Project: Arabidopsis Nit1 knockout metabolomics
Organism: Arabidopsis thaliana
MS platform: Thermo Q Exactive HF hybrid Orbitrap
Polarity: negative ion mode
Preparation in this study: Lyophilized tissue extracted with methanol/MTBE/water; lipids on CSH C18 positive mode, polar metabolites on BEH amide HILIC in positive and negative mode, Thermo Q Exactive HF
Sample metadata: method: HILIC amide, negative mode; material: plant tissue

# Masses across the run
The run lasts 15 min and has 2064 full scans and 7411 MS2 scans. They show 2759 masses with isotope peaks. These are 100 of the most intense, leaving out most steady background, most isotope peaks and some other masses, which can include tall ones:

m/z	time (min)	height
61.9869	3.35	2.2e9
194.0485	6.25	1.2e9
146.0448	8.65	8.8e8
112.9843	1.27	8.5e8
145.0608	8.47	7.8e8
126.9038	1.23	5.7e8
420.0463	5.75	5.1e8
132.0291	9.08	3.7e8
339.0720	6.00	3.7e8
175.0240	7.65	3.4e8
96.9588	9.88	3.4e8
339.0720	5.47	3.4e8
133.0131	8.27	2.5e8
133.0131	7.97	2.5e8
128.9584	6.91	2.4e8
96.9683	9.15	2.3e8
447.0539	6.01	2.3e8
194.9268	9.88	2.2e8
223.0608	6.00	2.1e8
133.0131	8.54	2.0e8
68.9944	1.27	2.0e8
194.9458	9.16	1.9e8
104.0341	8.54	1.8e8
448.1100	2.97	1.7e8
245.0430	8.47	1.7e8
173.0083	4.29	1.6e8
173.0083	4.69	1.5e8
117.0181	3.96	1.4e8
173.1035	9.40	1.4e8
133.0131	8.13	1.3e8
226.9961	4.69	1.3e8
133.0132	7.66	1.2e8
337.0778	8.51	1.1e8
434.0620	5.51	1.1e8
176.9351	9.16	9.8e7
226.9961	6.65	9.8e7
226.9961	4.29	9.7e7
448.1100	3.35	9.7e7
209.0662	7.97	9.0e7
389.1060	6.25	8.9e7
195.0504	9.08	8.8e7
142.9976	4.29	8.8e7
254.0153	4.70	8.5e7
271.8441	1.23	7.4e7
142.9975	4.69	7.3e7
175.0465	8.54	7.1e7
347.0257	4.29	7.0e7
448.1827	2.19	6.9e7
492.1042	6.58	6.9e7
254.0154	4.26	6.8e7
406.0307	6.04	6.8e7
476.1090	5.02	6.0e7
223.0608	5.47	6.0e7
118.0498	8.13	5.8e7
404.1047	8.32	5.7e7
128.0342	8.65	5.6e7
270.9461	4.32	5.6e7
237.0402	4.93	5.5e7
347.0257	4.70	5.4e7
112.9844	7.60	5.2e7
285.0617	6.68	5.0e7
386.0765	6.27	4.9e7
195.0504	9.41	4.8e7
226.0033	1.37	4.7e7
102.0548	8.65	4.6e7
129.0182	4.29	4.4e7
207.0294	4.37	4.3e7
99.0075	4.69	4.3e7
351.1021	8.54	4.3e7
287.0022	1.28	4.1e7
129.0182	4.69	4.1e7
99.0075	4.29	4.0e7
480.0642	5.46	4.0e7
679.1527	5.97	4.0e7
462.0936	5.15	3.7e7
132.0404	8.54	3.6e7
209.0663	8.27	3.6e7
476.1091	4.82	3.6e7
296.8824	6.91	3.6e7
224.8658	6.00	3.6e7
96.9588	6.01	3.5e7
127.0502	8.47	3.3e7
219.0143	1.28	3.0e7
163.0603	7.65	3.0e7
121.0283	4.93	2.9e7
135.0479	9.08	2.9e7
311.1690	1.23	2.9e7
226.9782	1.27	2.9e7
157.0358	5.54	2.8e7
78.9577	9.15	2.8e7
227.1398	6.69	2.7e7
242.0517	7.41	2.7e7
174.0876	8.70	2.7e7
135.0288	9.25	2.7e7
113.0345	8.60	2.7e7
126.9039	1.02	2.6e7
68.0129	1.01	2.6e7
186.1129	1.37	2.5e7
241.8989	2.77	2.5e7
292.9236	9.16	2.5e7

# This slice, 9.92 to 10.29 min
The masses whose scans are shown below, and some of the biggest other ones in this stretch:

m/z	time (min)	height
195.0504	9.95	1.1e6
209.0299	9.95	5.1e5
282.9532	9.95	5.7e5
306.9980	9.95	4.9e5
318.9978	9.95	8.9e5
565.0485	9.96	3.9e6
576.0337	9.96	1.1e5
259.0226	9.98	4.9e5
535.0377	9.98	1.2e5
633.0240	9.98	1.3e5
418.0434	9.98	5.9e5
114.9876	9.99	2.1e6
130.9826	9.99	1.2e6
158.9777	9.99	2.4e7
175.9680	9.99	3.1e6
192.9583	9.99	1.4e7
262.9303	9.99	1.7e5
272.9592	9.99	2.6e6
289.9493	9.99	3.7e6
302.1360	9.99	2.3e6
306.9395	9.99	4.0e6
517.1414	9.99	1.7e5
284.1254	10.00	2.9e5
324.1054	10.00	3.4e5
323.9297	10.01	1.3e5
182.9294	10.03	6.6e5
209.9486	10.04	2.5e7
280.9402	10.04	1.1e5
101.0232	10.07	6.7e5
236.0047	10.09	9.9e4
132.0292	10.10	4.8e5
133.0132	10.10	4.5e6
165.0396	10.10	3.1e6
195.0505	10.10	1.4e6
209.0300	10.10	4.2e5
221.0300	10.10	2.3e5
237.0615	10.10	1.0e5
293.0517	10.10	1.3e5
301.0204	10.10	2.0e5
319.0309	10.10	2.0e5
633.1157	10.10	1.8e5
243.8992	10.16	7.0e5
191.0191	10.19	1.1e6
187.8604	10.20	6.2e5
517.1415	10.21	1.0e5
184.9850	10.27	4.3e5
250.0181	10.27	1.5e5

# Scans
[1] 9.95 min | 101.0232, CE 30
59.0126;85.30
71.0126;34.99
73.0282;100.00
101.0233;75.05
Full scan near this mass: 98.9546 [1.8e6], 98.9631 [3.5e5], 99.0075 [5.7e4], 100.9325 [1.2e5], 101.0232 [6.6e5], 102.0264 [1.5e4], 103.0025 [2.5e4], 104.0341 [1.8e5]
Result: Composition C4H5O3-; not identified further. Confidence 0.91.
Assigned peaks: 59.0126: C2H3O2- loss of C2H2O; 71.0126: C3H3O2- loss of CH2O; 73.0282: C3H5O2- loss of CO; 101.0233: C4H5O3- (precursor)

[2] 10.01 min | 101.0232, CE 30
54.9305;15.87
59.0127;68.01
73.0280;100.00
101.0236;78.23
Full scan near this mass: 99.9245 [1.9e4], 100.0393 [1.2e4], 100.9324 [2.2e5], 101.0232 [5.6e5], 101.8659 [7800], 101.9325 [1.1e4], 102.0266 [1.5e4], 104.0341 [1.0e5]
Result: Best ion formula, uncertain: C4H5O3-. This scan alone may not settle the call. Confidence 0.90.
Assigned peaks: 59.0127: C2H3O2- loss of C2H2O; 73.0280: C3H5O2- loss of CO; 101.0236: C4H5O3- (precursor)

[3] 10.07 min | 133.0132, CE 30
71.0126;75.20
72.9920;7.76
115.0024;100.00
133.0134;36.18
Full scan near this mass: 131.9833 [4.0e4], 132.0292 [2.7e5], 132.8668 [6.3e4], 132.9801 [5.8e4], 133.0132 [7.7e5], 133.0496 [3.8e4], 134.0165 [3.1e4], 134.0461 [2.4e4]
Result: Composition C4H5O5-; not identified further. Confidence 0.92.
Assigned peaks: 71.0126: C3H3O2- loss of CH2O3; 72.9920: C2HO3- loss of C2H4O2; 115.0024: C4H3O4- loss of H2O; 133.0134: C4H5O5- (precursor)

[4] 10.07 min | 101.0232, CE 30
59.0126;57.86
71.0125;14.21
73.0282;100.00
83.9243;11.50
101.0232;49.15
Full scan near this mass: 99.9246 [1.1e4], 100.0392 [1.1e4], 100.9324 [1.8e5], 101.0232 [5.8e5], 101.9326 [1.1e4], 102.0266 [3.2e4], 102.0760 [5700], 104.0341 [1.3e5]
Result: Composition C4H5O3-; not identified further. Confidence 0.91.
Assigned peaks: 59.0126: C2H3O2- loss of C2H2O; 71.0125: C3H3O2- loss of CH2O; 73.0282: C3H5O2- loss of CO; 101.0232: C4H5O3- (precursor)

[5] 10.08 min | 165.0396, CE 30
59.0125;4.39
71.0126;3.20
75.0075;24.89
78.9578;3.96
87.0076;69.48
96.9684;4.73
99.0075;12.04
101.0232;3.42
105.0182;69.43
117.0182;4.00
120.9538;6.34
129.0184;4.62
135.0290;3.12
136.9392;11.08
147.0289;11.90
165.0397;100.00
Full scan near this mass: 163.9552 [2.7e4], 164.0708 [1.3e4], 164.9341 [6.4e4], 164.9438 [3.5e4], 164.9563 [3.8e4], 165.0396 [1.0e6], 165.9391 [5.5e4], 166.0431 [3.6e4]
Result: Best ion formula, uncertain: C5H9O6-. Confidence 0.87.
Assigned peaks: 59.0125: C2H3O2-; 71.0126: C3H3O2- loss of C2H6O4; 75.0075: C2H3O3- loss of C3H6O3; 87.0076: C3H3O3- loss of C2H6O3; 99.0075: C4H3O3-; 101.0232: C4H5O3- loss of CH2O2 + H2O; 105.0182: C3H5O4- loss of C2H4O2; 117.0182: C4H5O4- loss of CH4O2; 129.0184: C5H5O4- loss of 2 H2O; 135.0290: C4H7O5- loss of CH2O; 147.0289: C5H7O5- loss of H2O; 165.0397: C5H9O6- (precursor)

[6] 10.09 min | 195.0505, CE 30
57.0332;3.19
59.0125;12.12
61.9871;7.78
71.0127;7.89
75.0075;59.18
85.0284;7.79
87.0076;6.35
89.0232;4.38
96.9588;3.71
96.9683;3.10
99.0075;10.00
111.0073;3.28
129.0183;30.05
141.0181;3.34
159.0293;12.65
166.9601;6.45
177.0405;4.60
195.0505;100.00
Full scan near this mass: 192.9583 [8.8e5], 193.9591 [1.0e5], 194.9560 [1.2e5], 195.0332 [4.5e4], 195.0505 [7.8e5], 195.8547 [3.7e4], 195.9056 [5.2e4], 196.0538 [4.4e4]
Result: [M-H]- of C6H12O7. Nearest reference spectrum Gluconic acid, O=C(O)C(O)C(O)C(O)C(O)CO; the fit is partial, so an isomer is as likely.
Assigned peaks: 57.0332: C3H5O-; 59.0125: C2H3O2-; 71.0127: C3H3O2-; 75.0075: C2H3O3-; 85.0284: C4H5O2-; 87.0076: C3H3O3-; 89.0232: C3H5O3-; 99.0075: C4H3O3-; 129.0183: C5H5O4-; 159.0293: C6H7O5- loss of 2 H2O; 177.0405: C6H9O6- loss of H2O; 195.0505: C6H11O7- (precursor)

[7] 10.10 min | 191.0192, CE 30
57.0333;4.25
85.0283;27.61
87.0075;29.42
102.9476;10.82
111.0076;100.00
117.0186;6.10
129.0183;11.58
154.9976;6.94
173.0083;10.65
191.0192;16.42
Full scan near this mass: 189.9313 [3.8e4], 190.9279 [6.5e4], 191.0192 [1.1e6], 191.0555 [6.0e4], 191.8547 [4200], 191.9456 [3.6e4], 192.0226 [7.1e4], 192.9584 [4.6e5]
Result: Level 2: Citric acid | C6H8O7 | [M-H]- | O=C(O)CC(O)(CC(=O)O)C(=O)O.
Assigned peaks: 57.0333: C3H5O-; 85.0283: C4H5O2-; 87.0075: C3H3O3-; 111.0076: C5H3O3- loss of CH4O4; 129.0183: C5H5O4- loss of CH2O3; 173.0083: C6H5O6- loss of H2O; 191.0192: C6H7O7- (precursor)

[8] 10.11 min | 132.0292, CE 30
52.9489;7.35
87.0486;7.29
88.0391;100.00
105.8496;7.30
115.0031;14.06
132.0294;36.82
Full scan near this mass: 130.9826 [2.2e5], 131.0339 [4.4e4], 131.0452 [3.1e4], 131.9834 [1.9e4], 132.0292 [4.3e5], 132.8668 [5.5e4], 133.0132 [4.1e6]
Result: Ion C4H6NO4-, likely [M-H]- of C4H7NO4; structure open. Confidence 0.96.
Assigned peaks: 88.0391: C3H6NO2- loss of CO2; 115.0031: C4H3O4- loss of NH3; 132.0294: C4H6NO4- (precursor)
Ranked candidates for C4H7NO4 [M-H]-: 0.21 Aspartic acid, NC(CC(=O)O)C(=O)O; 0.04 Iminodiacetic acid, O=C(O)CNCC(=O)O; 0.75 something else

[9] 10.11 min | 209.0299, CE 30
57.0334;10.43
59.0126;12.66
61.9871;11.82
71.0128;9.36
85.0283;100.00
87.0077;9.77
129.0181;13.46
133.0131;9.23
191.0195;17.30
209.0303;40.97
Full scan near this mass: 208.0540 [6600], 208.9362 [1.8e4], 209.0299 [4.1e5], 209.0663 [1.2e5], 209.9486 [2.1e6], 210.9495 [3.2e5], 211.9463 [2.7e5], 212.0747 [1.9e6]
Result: Neutral formula C6H10O8 ([M-H]-); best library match Mucic acid, SMILES O=C(O)C(O)C(O)C(O)C(O)C(=O)O.
Assigned peaks: 57.0334: C3H5O-; 59.0126: C2H3O2- acetate or sugar cross-ring ion; 71.0128: C3H3O2-; 85.0283: C4H5O2-; 87.0077: C3H3O3-; 129.0181: C5H5O4- loss of CH4O4; 133.0131: C4H5O5- loss of C2H4O3; 191.0195: C6H7O7- loss of H2O; 209.0303: C6H9O8- (precursor)

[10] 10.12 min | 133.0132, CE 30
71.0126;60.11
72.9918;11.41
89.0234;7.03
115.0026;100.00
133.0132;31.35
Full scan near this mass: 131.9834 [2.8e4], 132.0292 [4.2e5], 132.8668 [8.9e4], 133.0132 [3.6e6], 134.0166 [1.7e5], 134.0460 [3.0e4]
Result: Composition C4H5O5-; not identified further. Confidence 0.92.
Assigned peaks: 71.0126: C3H3O2- loss of CH2O3; 72.9918: C2HO3- loss of C2H4O2; 89.0234: C3H5O3- loss of CO2; 115.0026: C4H3O4- loss of H2O; 133.0132: C4H5O5- (precursor)

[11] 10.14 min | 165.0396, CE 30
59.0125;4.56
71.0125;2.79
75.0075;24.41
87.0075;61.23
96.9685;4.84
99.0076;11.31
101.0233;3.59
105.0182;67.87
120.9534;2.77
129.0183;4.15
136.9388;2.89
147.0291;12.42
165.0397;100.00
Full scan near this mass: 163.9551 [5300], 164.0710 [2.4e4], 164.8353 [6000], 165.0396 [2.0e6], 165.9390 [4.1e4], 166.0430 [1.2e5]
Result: Composition C5H9O6-; not identified further. Confidence 1.00.
Assigned peaks: 59.0125: C2H3O2-; 71.0125: C3H3O2- loss of C2H6O4; 75.0075: C2H3O3- loss of C3H6O3; 87.0075: C3H3O3- loss of C2H6O3; 99.0076: C4H3O3-; 101.0233: C4H5O3- loss of CH2O2 + H2O; 105.0182: C3H5O4- loss of C2H4O2; 129.0183: C5H5O4- loss of 2 H2O; 147.0291: C5H7O5- loss of H2O; 165.0397: C5H9O6- (precursor)

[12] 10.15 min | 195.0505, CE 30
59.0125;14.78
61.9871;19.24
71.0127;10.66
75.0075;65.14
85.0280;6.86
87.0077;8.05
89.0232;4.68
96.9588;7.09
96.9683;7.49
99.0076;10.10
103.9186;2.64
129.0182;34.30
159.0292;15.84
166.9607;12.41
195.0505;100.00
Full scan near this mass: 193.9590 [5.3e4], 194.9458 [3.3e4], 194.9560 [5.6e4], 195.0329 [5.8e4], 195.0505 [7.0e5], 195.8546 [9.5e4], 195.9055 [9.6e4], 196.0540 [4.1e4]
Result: Composition C6H11O7-; not identified further. Confidence 1.00.
Assigned peaks: 59.0125: C2H3O2-; 71.0127: C3H3O2-; 75.0075: C2H3O3-; 85.0280: C4H5O2-; 87.0077: C3H3O3-; 89.0232: C3H5O3-; 99.0076: C4H3O3-; 129.0182: C5H5O4-; 159.0292: C6H7O5- loss of 2 H2O; 195.0505: C6H11O7- (precursor)

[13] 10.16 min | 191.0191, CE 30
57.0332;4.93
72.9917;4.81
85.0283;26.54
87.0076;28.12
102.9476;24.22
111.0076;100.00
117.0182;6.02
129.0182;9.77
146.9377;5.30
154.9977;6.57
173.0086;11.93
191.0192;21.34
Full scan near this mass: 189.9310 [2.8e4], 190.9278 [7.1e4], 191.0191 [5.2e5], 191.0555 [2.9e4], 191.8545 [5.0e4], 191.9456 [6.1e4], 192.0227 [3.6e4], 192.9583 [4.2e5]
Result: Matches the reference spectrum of Citric acid. Formula C6H8O7, ion [M-H]-, structure O=C(O)CC(O)(CC(=O)O)C(=O)O.
Assigned peaks: 57.0332: C3H5O-; 85.0283: C4H5O2-; 87.0076: C3H3O3-; 111.0076: C5H3O3- loss of CH4O4; 129.0182: C5H5O4- loss of CH2O3; 173.0086: C6H5O6- loss of H2O; 191.0192: C6H7O7- (precursor)

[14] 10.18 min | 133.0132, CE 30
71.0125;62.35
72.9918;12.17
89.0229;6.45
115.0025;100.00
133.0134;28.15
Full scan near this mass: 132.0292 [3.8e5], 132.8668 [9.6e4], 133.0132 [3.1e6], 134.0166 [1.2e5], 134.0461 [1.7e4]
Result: Composition C4H5O5-; not identified further. Confidence 0.92.
Assigned peaks: 71.0125: C3H3O2- loss of CH2O3; 72.9918: C2HO3- loss of C2H4O2; 89.0229: C3H5O3- loss of CO2; 115.0025: C4H3O4- loss of H2O; 133.0134: C4H5O5- (precursor)

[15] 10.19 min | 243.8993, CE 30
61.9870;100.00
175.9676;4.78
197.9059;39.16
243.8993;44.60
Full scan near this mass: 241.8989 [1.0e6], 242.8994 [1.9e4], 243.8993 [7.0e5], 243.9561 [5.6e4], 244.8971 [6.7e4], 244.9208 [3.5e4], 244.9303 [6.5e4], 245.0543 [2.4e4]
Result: Likely inorganic or metal-containing ion. This scan alone may not settle the call. Confidence 0.78.

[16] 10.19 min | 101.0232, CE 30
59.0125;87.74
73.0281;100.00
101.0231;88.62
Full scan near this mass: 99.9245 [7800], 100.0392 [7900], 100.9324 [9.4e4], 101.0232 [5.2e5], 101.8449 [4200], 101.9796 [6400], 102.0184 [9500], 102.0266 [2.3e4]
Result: Composition C4H5O3-; not identified further. Confidence 0.91.
Assigned peaks: 59.0125: C2H3O2- loss of C2H2O; 73.0281: C3H5O2- loss of CO; 101.0231: C4H5O3- (precursor)

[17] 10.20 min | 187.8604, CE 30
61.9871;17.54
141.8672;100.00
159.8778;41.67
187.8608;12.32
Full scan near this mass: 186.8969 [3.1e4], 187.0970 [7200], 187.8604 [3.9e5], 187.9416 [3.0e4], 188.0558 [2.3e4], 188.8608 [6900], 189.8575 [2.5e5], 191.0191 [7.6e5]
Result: Likely inorganic or metal-containing ion. Confidence 0.80.

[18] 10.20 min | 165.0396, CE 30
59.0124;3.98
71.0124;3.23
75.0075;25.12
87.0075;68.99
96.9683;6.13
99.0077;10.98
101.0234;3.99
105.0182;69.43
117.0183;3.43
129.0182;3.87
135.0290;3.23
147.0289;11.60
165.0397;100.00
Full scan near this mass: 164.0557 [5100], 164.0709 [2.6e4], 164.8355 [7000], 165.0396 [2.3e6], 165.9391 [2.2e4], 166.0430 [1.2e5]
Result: Composition C5H9O6-; not identified further. Confidence 1.00.
Assigned peaks: 59.0124: C2H3O2-; 71.0124: C3H3O2- loss of C2H6O4; 75.0075: C2H3O3- loss of C3H6O3; 87.0075: C3H3O3- loss of C2H6O3; 99.0077: C4H3O3-; 101.0234: C4H5O3- loss of CH2O2 + H2O; 105.0182: C3H5O4- loss of C2H4O2; 117.0183: C4H5O4- loss of CH4O2; 129.0182: C5H5O4- loss of 2 H2O; 135.0290: C4H7O5- loss of CH2O; 147.0289: C5H7O5- loss of H2O; 165.0397: C5H9O6- (precursor)

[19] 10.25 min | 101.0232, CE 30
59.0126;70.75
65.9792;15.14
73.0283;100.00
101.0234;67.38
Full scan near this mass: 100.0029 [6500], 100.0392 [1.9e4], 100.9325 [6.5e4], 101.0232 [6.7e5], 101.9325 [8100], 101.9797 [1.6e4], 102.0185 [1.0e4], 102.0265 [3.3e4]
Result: Best ion formula, uncertain: C4H5O3-. This scan alone may not settle the call. Confidence 0.88.
Assigned peaks: 59.0126: C2H3O2- loss of C2H2O; 73.0283: C3H5O2- loss of CO; 101.0234: C4H5O3- (precursor)

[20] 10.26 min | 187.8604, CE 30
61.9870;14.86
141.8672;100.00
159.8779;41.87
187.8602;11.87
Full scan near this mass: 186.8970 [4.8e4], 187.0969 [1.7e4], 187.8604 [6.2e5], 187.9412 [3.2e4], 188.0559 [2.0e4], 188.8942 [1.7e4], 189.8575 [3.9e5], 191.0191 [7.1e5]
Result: Likely inorganic or metal-containing ion. Confidence 0.80.

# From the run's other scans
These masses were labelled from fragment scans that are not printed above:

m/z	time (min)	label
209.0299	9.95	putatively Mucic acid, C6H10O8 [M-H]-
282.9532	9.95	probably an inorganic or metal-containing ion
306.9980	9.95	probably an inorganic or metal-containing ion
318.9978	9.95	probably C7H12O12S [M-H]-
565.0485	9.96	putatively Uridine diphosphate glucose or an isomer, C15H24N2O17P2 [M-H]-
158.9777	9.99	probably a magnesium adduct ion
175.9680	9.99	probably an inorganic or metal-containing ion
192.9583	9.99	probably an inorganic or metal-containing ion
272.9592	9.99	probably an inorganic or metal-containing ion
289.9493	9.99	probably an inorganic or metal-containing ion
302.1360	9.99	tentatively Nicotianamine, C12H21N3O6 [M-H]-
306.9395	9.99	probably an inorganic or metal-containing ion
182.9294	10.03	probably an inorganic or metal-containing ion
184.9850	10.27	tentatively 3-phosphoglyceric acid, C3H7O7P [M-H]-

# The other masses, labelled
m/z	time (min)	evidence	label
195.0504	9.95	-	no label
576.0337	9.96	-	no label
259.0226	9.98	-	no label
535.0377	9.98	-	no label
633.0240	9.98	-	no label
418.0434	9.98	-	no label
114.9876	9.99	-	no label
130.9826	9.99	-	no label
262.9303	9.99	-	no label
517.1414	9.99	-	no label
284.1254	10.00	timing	probably [M-H-H2O]- of the molecule that gives 302.1360 (tentatively Nicotianamine)
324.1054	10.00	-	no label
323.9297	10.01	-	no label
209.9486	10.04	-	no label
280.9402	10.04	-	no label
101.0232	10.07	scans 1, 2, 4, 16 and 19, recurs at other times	C4H5O3- (perhaps background, or a peak's tail)
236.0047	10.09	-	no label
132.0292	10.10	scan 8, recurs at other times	probably C4H7NO4 [M-H]- (perhaps background, or a peak's tail)
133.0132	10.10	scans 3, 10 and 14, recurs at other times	C4H5O5- (perhaps background, or a peak's tail)
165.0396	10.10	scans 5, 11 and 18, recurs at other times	tentatively C5H9O6- (perhaps background, or a peak's tail)
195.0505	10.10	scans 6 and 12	tentatively Gluconic acid or an isomer, C6H12O7 [M-H]-
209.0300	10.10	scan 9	putatively Mucic acid, C6H10O8 [M-H]-
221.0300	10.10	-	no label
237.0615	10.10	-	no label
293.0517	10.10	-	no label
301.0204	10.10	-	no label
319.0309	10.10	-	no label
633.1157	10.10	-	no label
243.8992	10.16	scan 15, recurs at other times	probably an inorganic or metal-containing ion (perhaps background, or a peak's tail)
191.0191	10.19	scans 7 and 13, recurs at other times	putatively Citric acid, C6H8O7 [M-H]- (perhaps background, or a peak's tail)
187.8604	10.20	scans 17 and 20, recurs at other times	probably an inorganic or metal-containing ion (perhaps background, or a peak's tail)
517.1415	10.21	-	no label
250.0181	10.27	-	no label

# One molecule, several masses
- At 9.99 min, 2 masses probably come from one molecule, tentatively Nicotianamine (C12H21N3O6): 302.1360 [M-H]- and 284.1254 [M-H-H2O]-.